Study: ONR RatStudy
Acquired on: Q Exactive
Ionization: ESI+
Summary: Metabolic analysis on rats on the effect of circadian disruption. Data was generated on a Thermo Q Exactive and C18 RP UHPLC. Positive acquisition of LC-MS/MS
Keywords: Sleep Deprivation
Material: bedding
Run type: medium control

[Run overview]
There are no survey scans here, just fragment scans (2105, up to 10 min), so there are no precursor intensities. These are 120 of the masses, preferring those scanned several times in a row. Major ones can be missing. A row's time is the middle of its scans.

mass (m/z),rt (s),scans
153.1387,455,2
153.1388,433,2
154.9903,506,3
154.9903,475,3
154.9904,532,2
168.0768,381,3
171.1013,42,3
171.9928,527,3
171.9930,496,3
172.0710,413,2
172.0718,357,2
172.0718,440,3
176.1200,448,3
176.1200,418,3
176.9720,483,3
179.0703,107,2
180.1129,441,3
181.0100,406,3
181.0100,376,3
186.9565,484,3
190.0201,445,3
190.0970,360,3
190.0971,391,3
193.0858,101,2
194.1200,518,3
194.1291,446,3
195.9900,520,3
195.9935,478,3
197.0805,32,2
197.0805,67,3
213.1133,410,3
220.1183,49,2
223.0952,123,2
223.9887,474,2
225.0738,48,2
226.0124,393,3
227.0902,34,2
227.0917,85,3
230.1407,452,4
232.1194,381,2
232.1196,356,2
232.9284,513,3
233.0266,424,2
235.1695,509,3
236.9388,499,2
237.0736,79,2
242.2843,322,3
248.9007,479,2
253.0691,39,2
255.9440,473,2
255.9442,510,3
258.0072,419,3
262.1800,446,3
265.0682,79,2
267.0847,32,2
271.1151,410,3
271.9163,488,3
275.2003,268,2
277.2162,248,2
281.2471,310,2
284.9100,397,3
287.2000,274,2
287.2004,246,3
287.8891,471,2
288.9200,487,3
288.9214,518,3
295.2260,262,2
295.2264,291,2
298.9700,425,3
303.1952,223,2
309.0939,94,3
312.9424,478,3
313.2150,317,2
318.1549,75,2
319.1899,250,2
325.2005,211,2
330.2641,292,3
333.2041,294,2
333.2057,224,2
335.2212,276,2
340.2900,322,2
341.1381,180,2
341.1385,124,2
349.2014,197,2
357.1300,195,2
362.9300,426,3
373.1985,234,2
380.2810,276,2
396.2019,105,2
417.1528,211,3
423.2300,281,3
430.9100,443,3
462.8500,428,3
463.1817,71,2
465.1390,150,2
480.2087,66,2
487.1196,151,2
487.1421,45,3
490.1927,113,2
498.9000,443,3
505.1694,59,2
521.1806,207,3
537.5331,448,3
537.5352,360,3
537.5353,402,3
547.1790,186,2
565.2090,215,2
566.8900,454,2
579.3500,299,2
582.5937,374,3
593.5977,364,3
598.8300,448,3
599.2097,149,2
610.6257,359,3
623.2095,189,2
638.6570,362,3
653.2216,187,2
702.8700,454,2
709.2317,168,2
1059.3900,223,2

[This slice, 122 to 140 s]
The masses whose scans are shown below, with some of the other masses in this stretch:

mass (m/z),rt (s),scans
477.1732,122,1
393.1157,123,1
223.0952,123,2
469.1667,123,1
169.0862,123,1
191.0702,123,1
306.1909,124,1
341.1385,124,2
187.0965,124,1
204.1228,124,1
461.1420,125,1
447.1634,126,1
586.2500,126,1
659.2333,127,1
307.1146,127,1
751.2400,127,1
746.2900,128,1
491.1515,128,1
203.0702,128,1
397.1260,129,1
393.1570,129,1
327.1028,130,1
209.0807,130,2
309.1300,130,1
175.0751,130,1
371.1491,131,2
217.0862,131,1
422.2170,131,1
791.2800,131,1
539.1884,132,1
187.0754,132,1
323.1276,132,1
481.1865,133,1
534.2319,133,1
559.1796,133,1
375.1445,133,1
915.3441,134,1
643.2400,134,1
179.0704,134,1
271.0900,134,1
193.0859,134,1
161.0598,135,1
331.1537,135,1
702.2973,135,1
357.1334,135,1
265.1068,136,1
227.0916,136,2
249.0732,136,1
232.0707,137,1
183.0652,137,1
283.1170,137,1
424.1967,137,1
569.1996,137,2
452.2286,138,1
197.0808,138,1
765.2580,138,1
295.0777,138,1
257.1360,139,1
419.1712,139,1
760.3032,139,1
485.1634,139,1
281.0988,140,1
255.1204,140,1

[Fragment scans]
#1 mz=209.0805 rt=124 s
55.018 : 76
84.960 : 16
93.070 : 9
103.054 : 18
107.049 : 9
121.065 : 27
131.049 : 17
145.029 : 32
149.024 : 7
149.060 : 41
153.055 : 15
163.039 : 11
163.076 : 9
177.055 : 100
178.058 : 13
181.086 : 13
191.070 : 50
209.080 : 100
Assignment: [M+H]+, C11H12O4, COc1cc(C=CC=O)cc(OC)c1O, Sinapaldehyde [level 2].
Annotated peaks: 209.080 = C11H13O4+ (precursor); 191.070 = C11H11O3+; 177.055 = C10H9O3+ feruloyl acylium; 153.055 = C8H9O3+ (piece *c1cc(OC)c(O)c(OC)c1); 149.060 = C9H9O2+; 145.029 = C9H5O2+; 131.049 = C9H7O+; 121.065 = C8H9O+; 107.049 = C7H7O+; 103.054 = C8H7+; 93.070 = C7H9+; 55.018 = C3H3O+

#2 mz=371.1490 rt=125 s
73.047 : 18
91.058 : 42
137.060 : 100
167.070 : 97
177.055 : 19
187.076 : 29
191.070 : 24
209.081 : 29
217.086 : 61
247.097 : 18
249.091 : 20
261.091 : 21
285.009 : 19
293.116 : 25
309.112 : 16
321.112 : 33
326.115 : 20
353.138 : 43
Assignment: The ion is C21H23O6+.
Annotated peaks: 353.138 = C21H21O5+; 326.115 = C19H18O5+•; 321.112 = C20H17O4+; 309.112 = C19H17O4+; 293.116 = C19H17O3+; 261.091 = C18H13O2+; 249.091 = C17H13O2+; 247.097 = C14H15O4+; 217.086 = C13H13O3+; 209.081 = C11H13O4+; 191.070 = C11H11O3+; 187.076 = C12H11O2+; 177.055 = C10H9O3+; 167.070 = C9H11O3+; 137.060 = C8H9O2+

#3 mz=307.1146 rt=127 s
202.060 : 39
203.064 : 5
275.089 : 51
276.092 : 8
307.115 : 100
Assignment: Tentative composition C14H20NaO6+.
Annotated peaks: 307.115 = C14H20NaO6+ (precursor); 275.089 = C13H16NaO5+; 202.060 = C10H11NaO3+•

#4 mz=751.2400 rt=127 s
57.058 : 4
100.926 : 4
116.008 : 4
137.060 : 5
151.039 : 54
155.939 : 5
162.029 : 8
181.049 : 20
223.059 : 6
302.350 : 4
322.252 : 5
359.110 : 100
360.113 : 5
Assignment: C33H44NaO18+; most likely C33H44O18 as [M+Na]+. No structure assigned. Another ion of the same compound would help confirm this.
Annotated peaks: 359.110 = C17H20NaO7+; 181.049 = C9H9O4+; 151.039 = C8H7O3+; 137.060 = C8H9O2+

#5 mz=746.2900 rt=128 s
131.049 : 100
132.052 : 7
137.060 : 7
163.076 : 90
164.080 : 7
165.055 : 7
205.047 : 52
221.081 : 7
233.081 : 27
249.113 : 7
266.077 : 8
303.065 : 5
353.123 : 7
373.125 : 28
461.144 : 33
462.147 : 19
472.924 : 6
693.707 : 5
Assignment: Appears at about the same time as scan 4, and the two masses fit one molecule, C33H44O18, as [M+Na]+ there and [M+NH4]+ here. The ion is then C33H48NO18+.
Annotated peaks: 462.147 = C15H28NO15+; 461.144 = C23H25O10+; 353.123 = C17H21O8+; 303.065 = C19H11O4+; 249.113 = C14H17O4+; 233.081 = C13H13O4+; 221.081 = C12H13O4+; 165.055 = C9H9O3+; 163.076 = C10H11O2+; 137.060 = C8H9O2+; 131.049 = C9H7O+

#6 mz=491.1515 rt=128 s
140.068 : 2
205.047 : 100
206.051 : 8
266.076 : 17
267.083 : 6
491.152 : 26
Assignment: C22H28NaO11+; most likely C22H28O11 as [M+Na]+. No structure assigned.
Chance of each structure for C22H28O11 [M+Na]+: COc1cc(C(=O)C(CO)Oc2c(OC)cc(C(O)C(O)CO)cc2OC)cc(OC)c1O (in silico), p=19%; something else, p=81%
Annotated peaks: 491.152 = C22H28NaO11+ (precursor); 267.083 = C11H16NaO6+; 266.076 = C11H15NaO6+•; 205.047 = C9H10NaO4+

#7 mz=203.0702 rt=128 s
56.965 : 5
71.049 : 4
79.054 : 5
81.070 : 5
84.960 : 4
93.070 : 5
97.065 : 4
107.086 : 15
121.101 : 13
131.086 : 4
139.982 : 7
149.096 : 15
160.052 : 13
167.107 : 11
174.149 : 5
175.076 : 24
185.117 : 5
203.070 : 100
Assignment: The ion is C12H11O3+.

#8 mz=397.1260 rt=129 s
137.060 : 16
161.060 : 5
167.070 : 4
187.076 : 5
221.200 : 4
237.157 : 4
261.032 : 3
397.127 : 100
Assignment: Tentatively Nortrachelogenin, COc1cc(CC2COC(=O)C2(O)Cc2ccc(O)c(OC)c2)ccc1O (C20H22O7, [M+Na]+).
Chance of each structure for C20H22O7 [M+Na]+: Nortrachelogenin, COc1cc(CC2COC(=O)C2(O)Cc2ccc(O)c(OC)c2)ccc1O, p=52%; COc1ccc(CC2COc3c(OC)c(O)c(C)c(OC)c3C2=O)c(O)c1, p=6%; something else, p=42%
Annotated peaks: 397.127 = C20H22NaO7+ (precursor); 187.076 = C12H11O2+; 167.070 = C9H11O3+; 161.060 = C10H9O2+; 137.060 = C8H9O2+

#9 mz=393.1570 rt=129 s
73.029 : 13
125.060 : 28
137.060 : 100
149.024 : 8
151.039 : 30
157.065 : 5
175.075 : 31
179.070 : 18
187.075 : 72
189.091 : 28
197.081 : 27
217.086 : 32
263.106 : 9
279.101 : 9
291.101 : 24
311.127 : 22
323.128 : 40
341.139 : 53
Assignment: Tentative composition C20H25O8+.
Annotated peaks: 311.127 = C19H19O4+; 291.101 = C19H15O3+; 279.101 = C18H15O3+; 263.106 = C18H15O2+; 217.086 = C13H13O3+; 197.081 = C10H13O4+; 189.091 = C12H13O2+; 187.075 = C12H11O2+; 179.070 = C10H11O3+; 175.075 = C11H11O2+; 157.065 = C11H9O+; 151.039 = C8H7O3+; 149.024 = C8H5O3+; 137.060 = C8H9O2+; 125.060 = C7H9O2+; 73.029 = C3H5O2+

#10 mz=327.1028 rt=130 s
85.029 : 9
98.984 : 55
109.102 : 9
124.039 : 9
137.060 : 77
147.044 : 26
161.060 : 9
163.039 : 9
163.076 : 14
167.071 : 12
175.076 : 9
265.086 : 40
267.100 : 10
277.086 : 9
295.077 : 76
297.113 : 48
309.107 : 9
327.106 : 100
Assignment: Mass differences fit CH4O to 295.077. By mass alone: 109.102 C8H13+, 85.029 C4H5O2+.

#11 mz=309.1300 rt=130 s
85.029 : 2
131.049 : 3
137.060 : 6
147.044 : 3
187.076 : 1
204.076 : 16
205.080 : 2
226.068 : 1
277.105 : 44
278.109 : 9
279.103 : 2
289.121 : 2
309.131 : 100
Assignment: Tentative composition C14H22NaO6+.
Annotated peaks: 309.131 = C14H22NaO6+ (precursor); 277.105 = C13H18NaO5+; 204.076 = C10H13NaO3+•; 147.044 = C9H7O2+; 137.060 = C8H9O2+; 131.049 = C9H7O+; 85.029 = C4H5O2+

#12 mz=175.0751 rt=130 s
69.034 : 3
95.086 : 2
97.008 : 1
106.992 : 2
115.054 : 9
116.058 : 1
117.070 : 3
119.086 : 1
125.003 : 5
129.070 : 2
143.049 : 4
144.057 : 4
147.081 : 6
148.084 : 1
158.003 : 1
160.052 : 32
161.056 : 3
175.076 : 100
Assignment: The ion is C11H11O2+.
Chance of each structure for C11H10O2 [M+H]+: 4-Methoxy-1-naphthol, COc1ccc(O)c2ccccc12, p=19%; 8-Methoxynaphthalene-1-ol, COc1cccc2cccc(O)c12, p=6%; 5-methoxynaphthalen-1-ol, COc1cccc2c(O)cccc12, p=6%; something else, p=69%
Annotated peaks: 175.076 = C11H11O2+ (precursor); 160.052 = C10H8O2+•; 147.081 = C10H11O+; 144.057 = C10H8O+•; 143.049 = C10H7O+; 129.070 = C10H9+; 117.070 = C9H9+; 115.054 = C9H7+; 69.034 = C4H5O+

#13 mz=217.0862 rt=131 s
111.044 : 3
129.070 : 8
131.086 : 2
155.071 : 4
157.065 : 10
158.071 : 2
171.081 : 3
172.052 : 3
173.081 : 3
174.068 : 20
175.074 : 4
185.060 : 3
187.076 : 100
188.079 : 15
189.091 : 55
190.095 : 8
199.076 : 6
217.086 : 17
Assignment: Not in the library, but it fragments like 2-Methoxy-1-naphthaldehyde (COc1ccc2ccccc2c1C=O) offset by +30.0106 = +CH2O. 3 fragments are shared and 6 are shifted. So [M+H]+ of C13H12O3. The formula is firmer than the structure.
Annotated peaks: 217.086 = C13H13O3+ (precursor); 189.091 = C12H13O2+; 187.076 = C12H11O2+; 185.060 = C12H9O2+; 174.068 = C11H10O2+•; 157.065 = C11H9O+; 131.086 = C10H11+; 129.070 = C10H9+

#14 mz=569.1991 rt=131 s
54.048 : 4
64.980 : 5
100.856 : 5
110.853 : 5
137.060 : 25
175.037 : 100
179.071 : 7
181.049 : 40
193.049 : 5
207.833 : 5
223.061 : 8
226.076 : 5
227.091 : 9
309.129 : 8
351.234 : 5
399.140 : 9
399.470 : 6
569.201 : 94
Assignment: Ranked ion formulas (unconfirmed): C23H38O14P+ 0.48; C28H34NaO11+ 0.34.

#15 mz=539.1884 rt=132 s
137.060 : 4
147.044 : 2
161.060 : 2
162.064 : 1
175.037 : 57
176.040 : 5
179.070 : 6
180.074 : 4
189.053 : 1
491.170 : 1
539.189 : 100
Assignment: Tentative composition C27H32NaO10+.
Chance of each structure for C27H32O10 [M+Na]+: COc1cc(C(O)C(CO)Oc2ccc(C(O)C(CO)c3ccc(O)c(OC)c3)cc2OC)ccc1O, p=29%; something else, p=71%
Annotated peaks: 539.189 = C27H32NaO10+ (precursor); 179.070 = C10H11O3+; 175.037 = C8H8NaO3+; 147.044 = C9H7O2+; 137.060 = C8H9O2+

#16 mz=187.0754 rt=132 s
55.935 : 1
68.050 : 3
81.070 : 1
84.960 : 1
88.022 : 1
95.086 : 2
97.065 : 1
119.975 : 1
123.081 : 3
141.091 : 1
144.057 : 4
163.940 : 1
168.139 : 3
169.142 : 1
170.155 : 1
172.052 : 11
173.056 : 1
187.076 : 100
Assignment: The ion is C12H11O2+.

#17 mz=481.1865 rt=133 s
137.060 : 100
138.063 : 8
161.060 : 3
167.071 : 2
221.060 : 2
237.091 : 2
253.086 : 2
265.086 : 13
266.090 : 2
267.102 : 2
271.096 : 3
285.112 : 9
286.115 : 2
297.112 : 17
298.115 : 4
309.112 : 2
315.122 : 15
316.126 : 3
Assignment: Tentative composition C27H29O8+.
Annotated peaks: 315.122 = C18H19O5+; 297.112 = C18H17O4+; 285.112 = C17H17O4+; 265.086 = C17H13O3+; 137.060 = C8H9O2+

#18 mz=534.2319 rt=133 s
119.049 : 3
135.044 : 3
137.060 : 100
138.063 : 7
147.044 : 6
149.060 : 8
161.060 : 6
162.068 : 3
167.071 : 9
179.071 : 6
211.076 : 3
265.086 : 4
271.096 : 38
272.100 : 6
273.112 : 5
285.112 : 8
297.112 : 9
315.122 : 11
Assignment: C27H36NO10+; most likely C27H32O10 as [M+NH4]+. No structure assigned.
Chance of each structure for C27H32O10 [M+NH4]+: COc1cc(C(O)C(CO)Oc2ccc(C(O)C(CO)c3ccc(O)c(OC)c3)cc2OC)ccc1O, p=44%; COc1cc(C(O)C(CO)Oc2ccc(C(O)C(CO)Oc3ccccc3OC)cc2OC)ccc1O, p=6%; something else, p=50%
Annotated peaks: 315.122 = C18H19O5+; 297.112 = C18H17O4+; 285.112 = C17H17O4+; 273.112 = C16H17O4+; 271.096 = C16H15O4+; 265.086 = C17H13O3+; 179.071 = C10H11O3+; 167.071 = C9H11O3+; 161.060 = C10H9O2+; 149.060 = C9H9O2+; 147.044 = C9H7O2+; 137.060 = C8H9O2+

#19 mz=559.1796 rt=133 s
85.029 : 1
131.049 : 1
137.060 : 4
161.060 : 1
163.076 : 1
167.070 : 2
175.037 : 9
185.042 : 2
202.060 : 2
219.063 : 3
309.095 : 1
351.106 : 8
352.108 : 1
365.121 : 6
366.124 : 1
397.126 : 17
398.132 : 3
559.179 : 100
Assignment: C26H32NaO12+; most likely C26H32O12 as [M+Na]+. No structure assigned.
Annotated peaks: 559.179 = C26H32NaO12+ (precursor); 397.126 = C20H22NaO7+; 365.121 = C16H22NaO8+; 309.095 = C13H18NaO7+; 219.063 = C10H12NaO4+; 185.042 = C6H10NaO5+; 175.037 = C8H8NaO3+; 167.070 = C9H11O3+; 163.076 = C10H11O2+; 161.060 = C10H9O2+; 137.060 = C8H9O2+

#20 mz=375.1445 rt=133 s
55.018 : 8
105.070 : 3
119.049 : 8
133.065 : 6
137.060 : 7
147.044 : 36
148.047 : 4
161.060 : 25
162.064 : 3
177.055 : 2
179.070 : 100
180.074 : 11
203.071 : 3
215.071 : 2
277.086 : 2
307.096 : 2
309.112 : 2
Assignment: Elutes with scan 8, and together they fit one molecule, C20H22O7, as [M+Na]+ there and [M+H]+ here. That would make the ion C20H23O7+.
Chance of each structure for C20H22O7 [M+H]+: Erythro-Guaiacylglycerol-beta-coniferyl aldehyde ether, COc1cc(C(O)C(CO)Oc2ccc(C=CC=O)cc2OC)ccc1O, p=21%; COc1cc(C(O)C(O)COc2ccc(C=CC=O)cc2OC)ccc1O, p=12%; something else, p=67%
Annotated peaks: 179.070 = C10H11O3+; 161.060 = C10H9O2+; 147.044 = C9H7O2+; 137.060 = C8H9O2+; 133.065 = C9H9O+; 119.049 = C8H7O+; 55.018 = C3H3O+

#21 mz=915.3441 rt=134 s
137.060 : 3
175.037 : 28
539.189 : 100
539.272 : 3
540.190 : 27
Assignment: Tentative composition C40H60NaO22+. Another ion of the same compound would help confirm this.
Annotated peaks: 539.189 = C27H32NaO10+; 175.037 = C8H8NaO3+

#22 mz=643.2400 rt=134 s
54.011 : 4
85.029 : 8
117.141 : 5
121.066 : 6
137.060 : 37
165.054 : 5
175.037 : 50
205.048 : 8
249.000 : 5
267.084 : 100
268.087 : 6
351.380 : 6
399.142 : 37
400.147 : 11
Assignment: C31H40NaO13+; most likely C31H40O13 as [M+Na]+. No structure assigned. Likely class: Lignan glycosides.
Annotated peaks: 267.084 = C11H16NaO6+; 249.000 = C9H6NaO7+; 205.048 = C9H10NaO4+; 175.037 = C8H8NaO3+; 165.054 = C9H9O3+; 137.060 = C8H9O2+; 121.066 = C8H9O+; 85.029 = C4H5O2+

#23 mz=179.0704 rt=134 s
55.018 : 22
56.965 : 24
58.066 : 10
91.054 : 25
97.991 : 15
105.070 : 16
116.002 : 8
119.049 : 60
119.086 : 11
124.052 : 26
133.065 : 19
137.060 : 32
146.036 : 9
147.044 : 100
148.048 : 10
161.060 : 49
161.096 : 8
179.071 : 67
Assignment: Neutral formula C10H10O3 ([M+H]+); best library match Coniferyl aldehyde, SMILES Oc1ccc(C=CC=O)cc1OC.
Annotated peaks: 179.071 = C10H11O3+ (precursor); 161.060 = C10H9O2+; 147.044 = C9H7O2+ coumaroyl acylium; 137.060 = C8H9O2+; 133.065 = C9H9O+; 119.049 = C8H7O+; 105.070 = C8H9+; 91.054 = C7H7+ benzyl/tropylium; 55.018 = C3H3O+

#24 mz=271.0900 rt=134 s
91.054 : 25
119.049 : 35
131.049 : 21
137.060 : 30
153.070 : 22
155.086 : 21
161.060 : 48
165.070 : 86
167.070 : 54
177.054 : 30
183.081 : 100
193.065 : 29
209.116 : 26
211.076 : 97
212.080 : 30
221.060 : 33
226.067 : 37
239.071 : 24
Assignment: By mass alone: 155.086 C12H11+, 91.054 C7H7+.

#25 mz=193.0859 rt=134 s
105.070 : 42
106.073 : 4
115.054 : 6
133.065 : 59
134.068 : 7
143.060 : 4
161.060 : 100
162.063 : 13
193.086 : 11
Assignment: The ion is C11H13O3+.
Annotated peaks: 193.086 = C11H13O3+ (precursor); 161.060 = C10H9O2+; 133.065 = C9H9O+; 115.054 = C9H7+; 105.070 = C8H9+

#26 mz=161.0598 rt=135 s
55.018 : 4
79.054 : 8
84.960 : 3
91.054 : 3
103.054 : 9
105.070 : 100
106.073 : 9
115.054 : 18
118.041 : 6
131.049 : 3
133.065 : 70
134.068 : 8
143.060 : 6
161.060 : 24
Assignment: Appears at about the same time as scan 23, and together they fit one molecule, C10H10O3, as [M+H]+ there and [M+H-H2O]+ here. That would make the ion C10H9O2+.
Annotated peaks: 161.060 = C10H9O2+ (precursor); 133.065 = C9H9O+; 115.054 = C9H7+; 105.070 = C8H9+; 103.054 = C8H7+; 79.054 = C6H7+

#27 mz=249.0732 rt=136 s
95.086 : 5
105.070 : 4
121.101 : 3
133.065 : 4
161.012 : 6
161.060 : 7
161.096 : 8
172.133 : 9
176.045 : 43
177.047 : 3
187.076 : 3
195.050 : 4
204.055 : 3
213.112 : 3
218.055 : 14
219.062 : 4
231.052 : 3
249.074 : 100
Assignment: Tentative composition C11H14NaO5+.
Chance of each structure for C11H14O5 [M+Na]+: 3,4-bis(methoxymethoxy)benzaldehyde, COCOc1ccc(C=O)cc1OCOC, p=8%; ethyl 2-hydroxy-2-(4-hydroxy-3-methoxyphenyl)acetate, CCOC(=O)C(O)c1ccc(O)c(OC)c1, p=3%; something else, p=89%
Annotated peaks: 249.074 = C11H14NaO5+ (precursor); 218.055 = C10H11NaO4+•; 176.045 = C8H9NaO3+•; 161.060 = C10H9O2+; 133.065 = C9H9O+; 121.101 = C9H13+; 105.070 = C8H9+; 95.086 = C7H11+

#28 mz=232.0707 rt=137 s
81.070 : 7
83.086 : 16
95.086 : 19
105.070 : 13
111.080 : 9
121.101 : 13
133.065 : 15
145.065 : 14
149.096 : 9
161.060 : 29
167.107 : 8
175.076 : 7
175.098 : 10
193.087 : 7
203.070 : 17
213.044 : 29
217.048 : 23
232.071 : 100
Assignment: By mass alone: 105.070 C8H9+, 81.070 C6H9+.

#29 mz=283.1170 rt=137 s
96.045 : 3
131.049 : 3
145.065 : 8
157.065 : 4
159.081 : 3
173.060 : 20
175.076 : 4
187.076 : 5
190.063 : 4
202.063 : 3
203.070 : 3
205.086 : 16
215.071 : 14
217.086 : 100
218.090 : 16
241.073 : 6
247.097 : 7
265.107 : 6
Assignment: C14H19O6+; most likely C14H18O6 as [M+H]+. No structure assigned.
Annotated peaks: 265.107 = C14H17O5+; 247.097 = C14H15O4+; 217.086 = C13H13O3+; 215.071 = C13H11O3+; 205.086 = C12H13O3+; 187.076 = C12H11O2+; 173.060 = C11H9O2+; 145.065 = C10H9O+

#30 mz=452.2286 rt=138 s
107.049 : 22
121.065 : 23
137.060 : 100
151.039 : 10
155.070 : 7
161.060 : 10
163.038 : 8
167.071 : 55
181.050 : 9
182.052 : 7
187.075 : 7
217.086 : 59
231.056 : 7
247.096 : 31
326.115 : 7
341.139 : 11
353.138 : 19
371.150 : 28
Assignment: Ranked ion formulas (unconfirmed): C23H34NO8+ 0.51. The first would be C23H30O8 as [M+NH4]+. If C23H34NO8+: fragments: 371.150 C21H23O6+, 353.138 C21H21O5+, 341.139 C20H21O5+, 247.096 C14H15O4+, 217.086 C13H13O3+, 187.075 C12H11O2+, 181.050 C9H9O4+, 167.071 C9H11O3+, 163.038 C9H7O3+, 161.060 C10H9O2+, 155.070 C8H11O3+, 151.039 C8H7O3+, 137.060 C8H9O2+, 121.065 C8H9O+, 107.049 C7H7O+.

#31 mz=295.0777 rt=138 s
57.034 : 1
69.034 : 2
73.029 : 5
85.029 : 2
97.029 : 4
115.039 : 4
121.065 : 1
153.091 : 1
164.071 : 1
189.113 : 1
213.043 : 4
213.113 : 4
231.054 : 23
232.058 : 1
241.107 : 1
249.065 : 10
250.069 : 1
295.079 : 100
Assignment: By mass alone: 115.039 C5H7O3+, 85.029 C4H5O2+, 73.029 C3H5O2+, 69.034 C4H5O+, 57.034 C3H5O+.

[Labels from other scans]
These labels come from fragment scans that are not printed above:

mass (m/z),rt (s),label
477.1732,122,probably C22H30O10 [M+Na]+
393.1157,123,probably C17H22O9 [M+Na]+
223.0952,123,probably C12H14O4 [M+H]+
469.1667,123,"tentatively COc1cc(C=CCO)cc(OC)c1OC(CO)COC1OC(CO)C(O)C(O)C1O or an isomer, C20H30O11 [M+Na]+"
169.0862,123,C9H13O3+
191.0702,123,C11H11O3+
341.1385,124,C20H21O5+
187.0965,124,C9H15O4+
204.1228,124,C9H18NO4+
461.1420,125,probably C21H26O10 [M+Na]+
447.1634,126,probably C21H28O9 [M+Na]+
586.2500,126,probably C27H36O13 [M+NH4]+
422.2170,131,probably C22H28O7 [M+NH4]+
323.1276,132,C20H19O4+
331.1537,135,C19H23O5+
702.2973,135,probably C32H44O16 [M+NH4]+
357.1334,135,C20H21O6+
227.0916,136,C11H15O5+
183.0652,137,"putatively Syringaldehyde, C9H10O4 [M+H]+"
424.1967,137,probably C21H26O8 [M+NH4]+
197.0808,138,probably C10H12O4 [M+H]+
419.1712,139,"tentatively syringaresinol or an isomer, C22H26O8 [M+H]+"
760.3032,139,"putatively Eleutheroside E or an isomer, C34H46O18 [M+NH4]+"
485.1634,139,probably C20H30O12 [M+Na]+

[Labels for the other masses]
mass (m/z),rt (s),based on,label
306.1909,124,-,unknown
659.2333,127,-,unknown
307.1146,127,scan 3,tentatively C14H20NaO6+
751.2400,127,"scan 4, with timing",probably [M+Na]+ of the molecule that gives 746.2900 (C33H44O18)
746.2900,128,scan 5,probably C33H44O18 [M+NH4]+
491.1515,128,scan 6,probably C22H28O11 [M+Na]+
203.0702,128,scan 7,probably C12H11O3+
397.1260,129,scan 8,"tentatively Nortrachelogenin, C20H22O7 [M+Na]+"
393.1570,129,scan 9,tentatively C20H25O8+
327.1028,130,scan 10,unknown
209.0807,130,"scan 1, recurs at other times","putatively Sinapaldehyde, C11H12O4 [M+H]+ (perhaps background, or a peak's tail)"
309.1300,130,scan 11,tentatively C14H22NaO6+
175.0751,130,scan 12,C11H11O2+
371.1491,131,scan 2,C21H23O6+
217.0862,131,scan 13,probably C13H12O3 [M+H]+
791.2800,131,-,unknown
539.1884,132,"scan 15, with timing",probably [M+Na]+ of the molecule that gives 534.2319 (C27H32O10)
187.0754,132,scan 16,probably C12H11O2+
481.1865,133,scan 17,tentatively C27H29O8+
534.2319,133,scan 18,probably C27H32O10 [M+NH4]+
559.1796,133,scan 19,probably C26H32O12 [M+Na]+
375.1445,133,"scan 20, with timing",probably [M+H]+ of the molecule that gives 397.1260 (tentatively Nortrachelogenin)
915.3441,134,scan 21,tentatively C40H60NaO22+
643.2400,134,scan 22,probably C31H40O13 [M+Na]+
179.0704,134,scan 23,"putatively Coniferyl aldehyde, C10H10O3 [M+H]+"
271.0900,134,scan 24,unknown
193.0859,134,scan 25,C11H13O3+
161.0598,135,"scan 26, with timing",probably [M+H-H2O]+ of the molecule that gives 179.0704 (putatively Coniferyl aldehyde)
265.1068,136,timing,probably [M+H-H2O]+ of the molecule that gives 283.1170 (C14H18O6)
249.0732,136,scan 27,tentatively C11H14NaO5+
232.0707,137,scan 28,unknown
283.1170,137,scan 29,probably C14H18O6 [M+H]+
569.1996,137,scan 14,unknown
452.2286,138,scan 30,unknown
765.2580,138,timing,probably [M+Na]+ of the molecule that gives 760.3032 (putatively Eleutheroside E or an isomer)
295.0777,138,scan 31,unknown
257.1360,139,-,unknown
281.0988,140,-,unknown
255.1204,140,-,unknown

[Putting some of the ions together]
- At 128 s, 2 masses probably come from one molecule, C33H44O18: 746.2900 [M+NH4]+ and 751.2400 [M+Na]+.
- At 129 s, 2 masses probably come from one molecule, tentatively Nortrachelogenin (C20H22O7): 397.1260 [M+Na]+ and 375.1445 [M+H]+.
- At 133 s, 2 masses probably come from one molecule, C27H32O10: 534.2319 [M+NH4]+ and 539.1884 [M+Na]+.
- At 134 s, 2 masses probably come from one molecule, putatively Coniferyl aldehyde (C10H10O3): 179.0704 [M+H]+ and 161.0598 [M+H-H2O]+.
- At 137 s, 2 masses probably come from one molecule, C14H18O6: 283.1170 [M+H]+ and 265.1068 [M+H-H2O]+.
- At 139 s, 2 masses probably come from one molecule, putatively Eleutheroside E or an isomer (C34H46O18): 760.3032 [M+NH4]+ and 765.2580 [M+Na]+.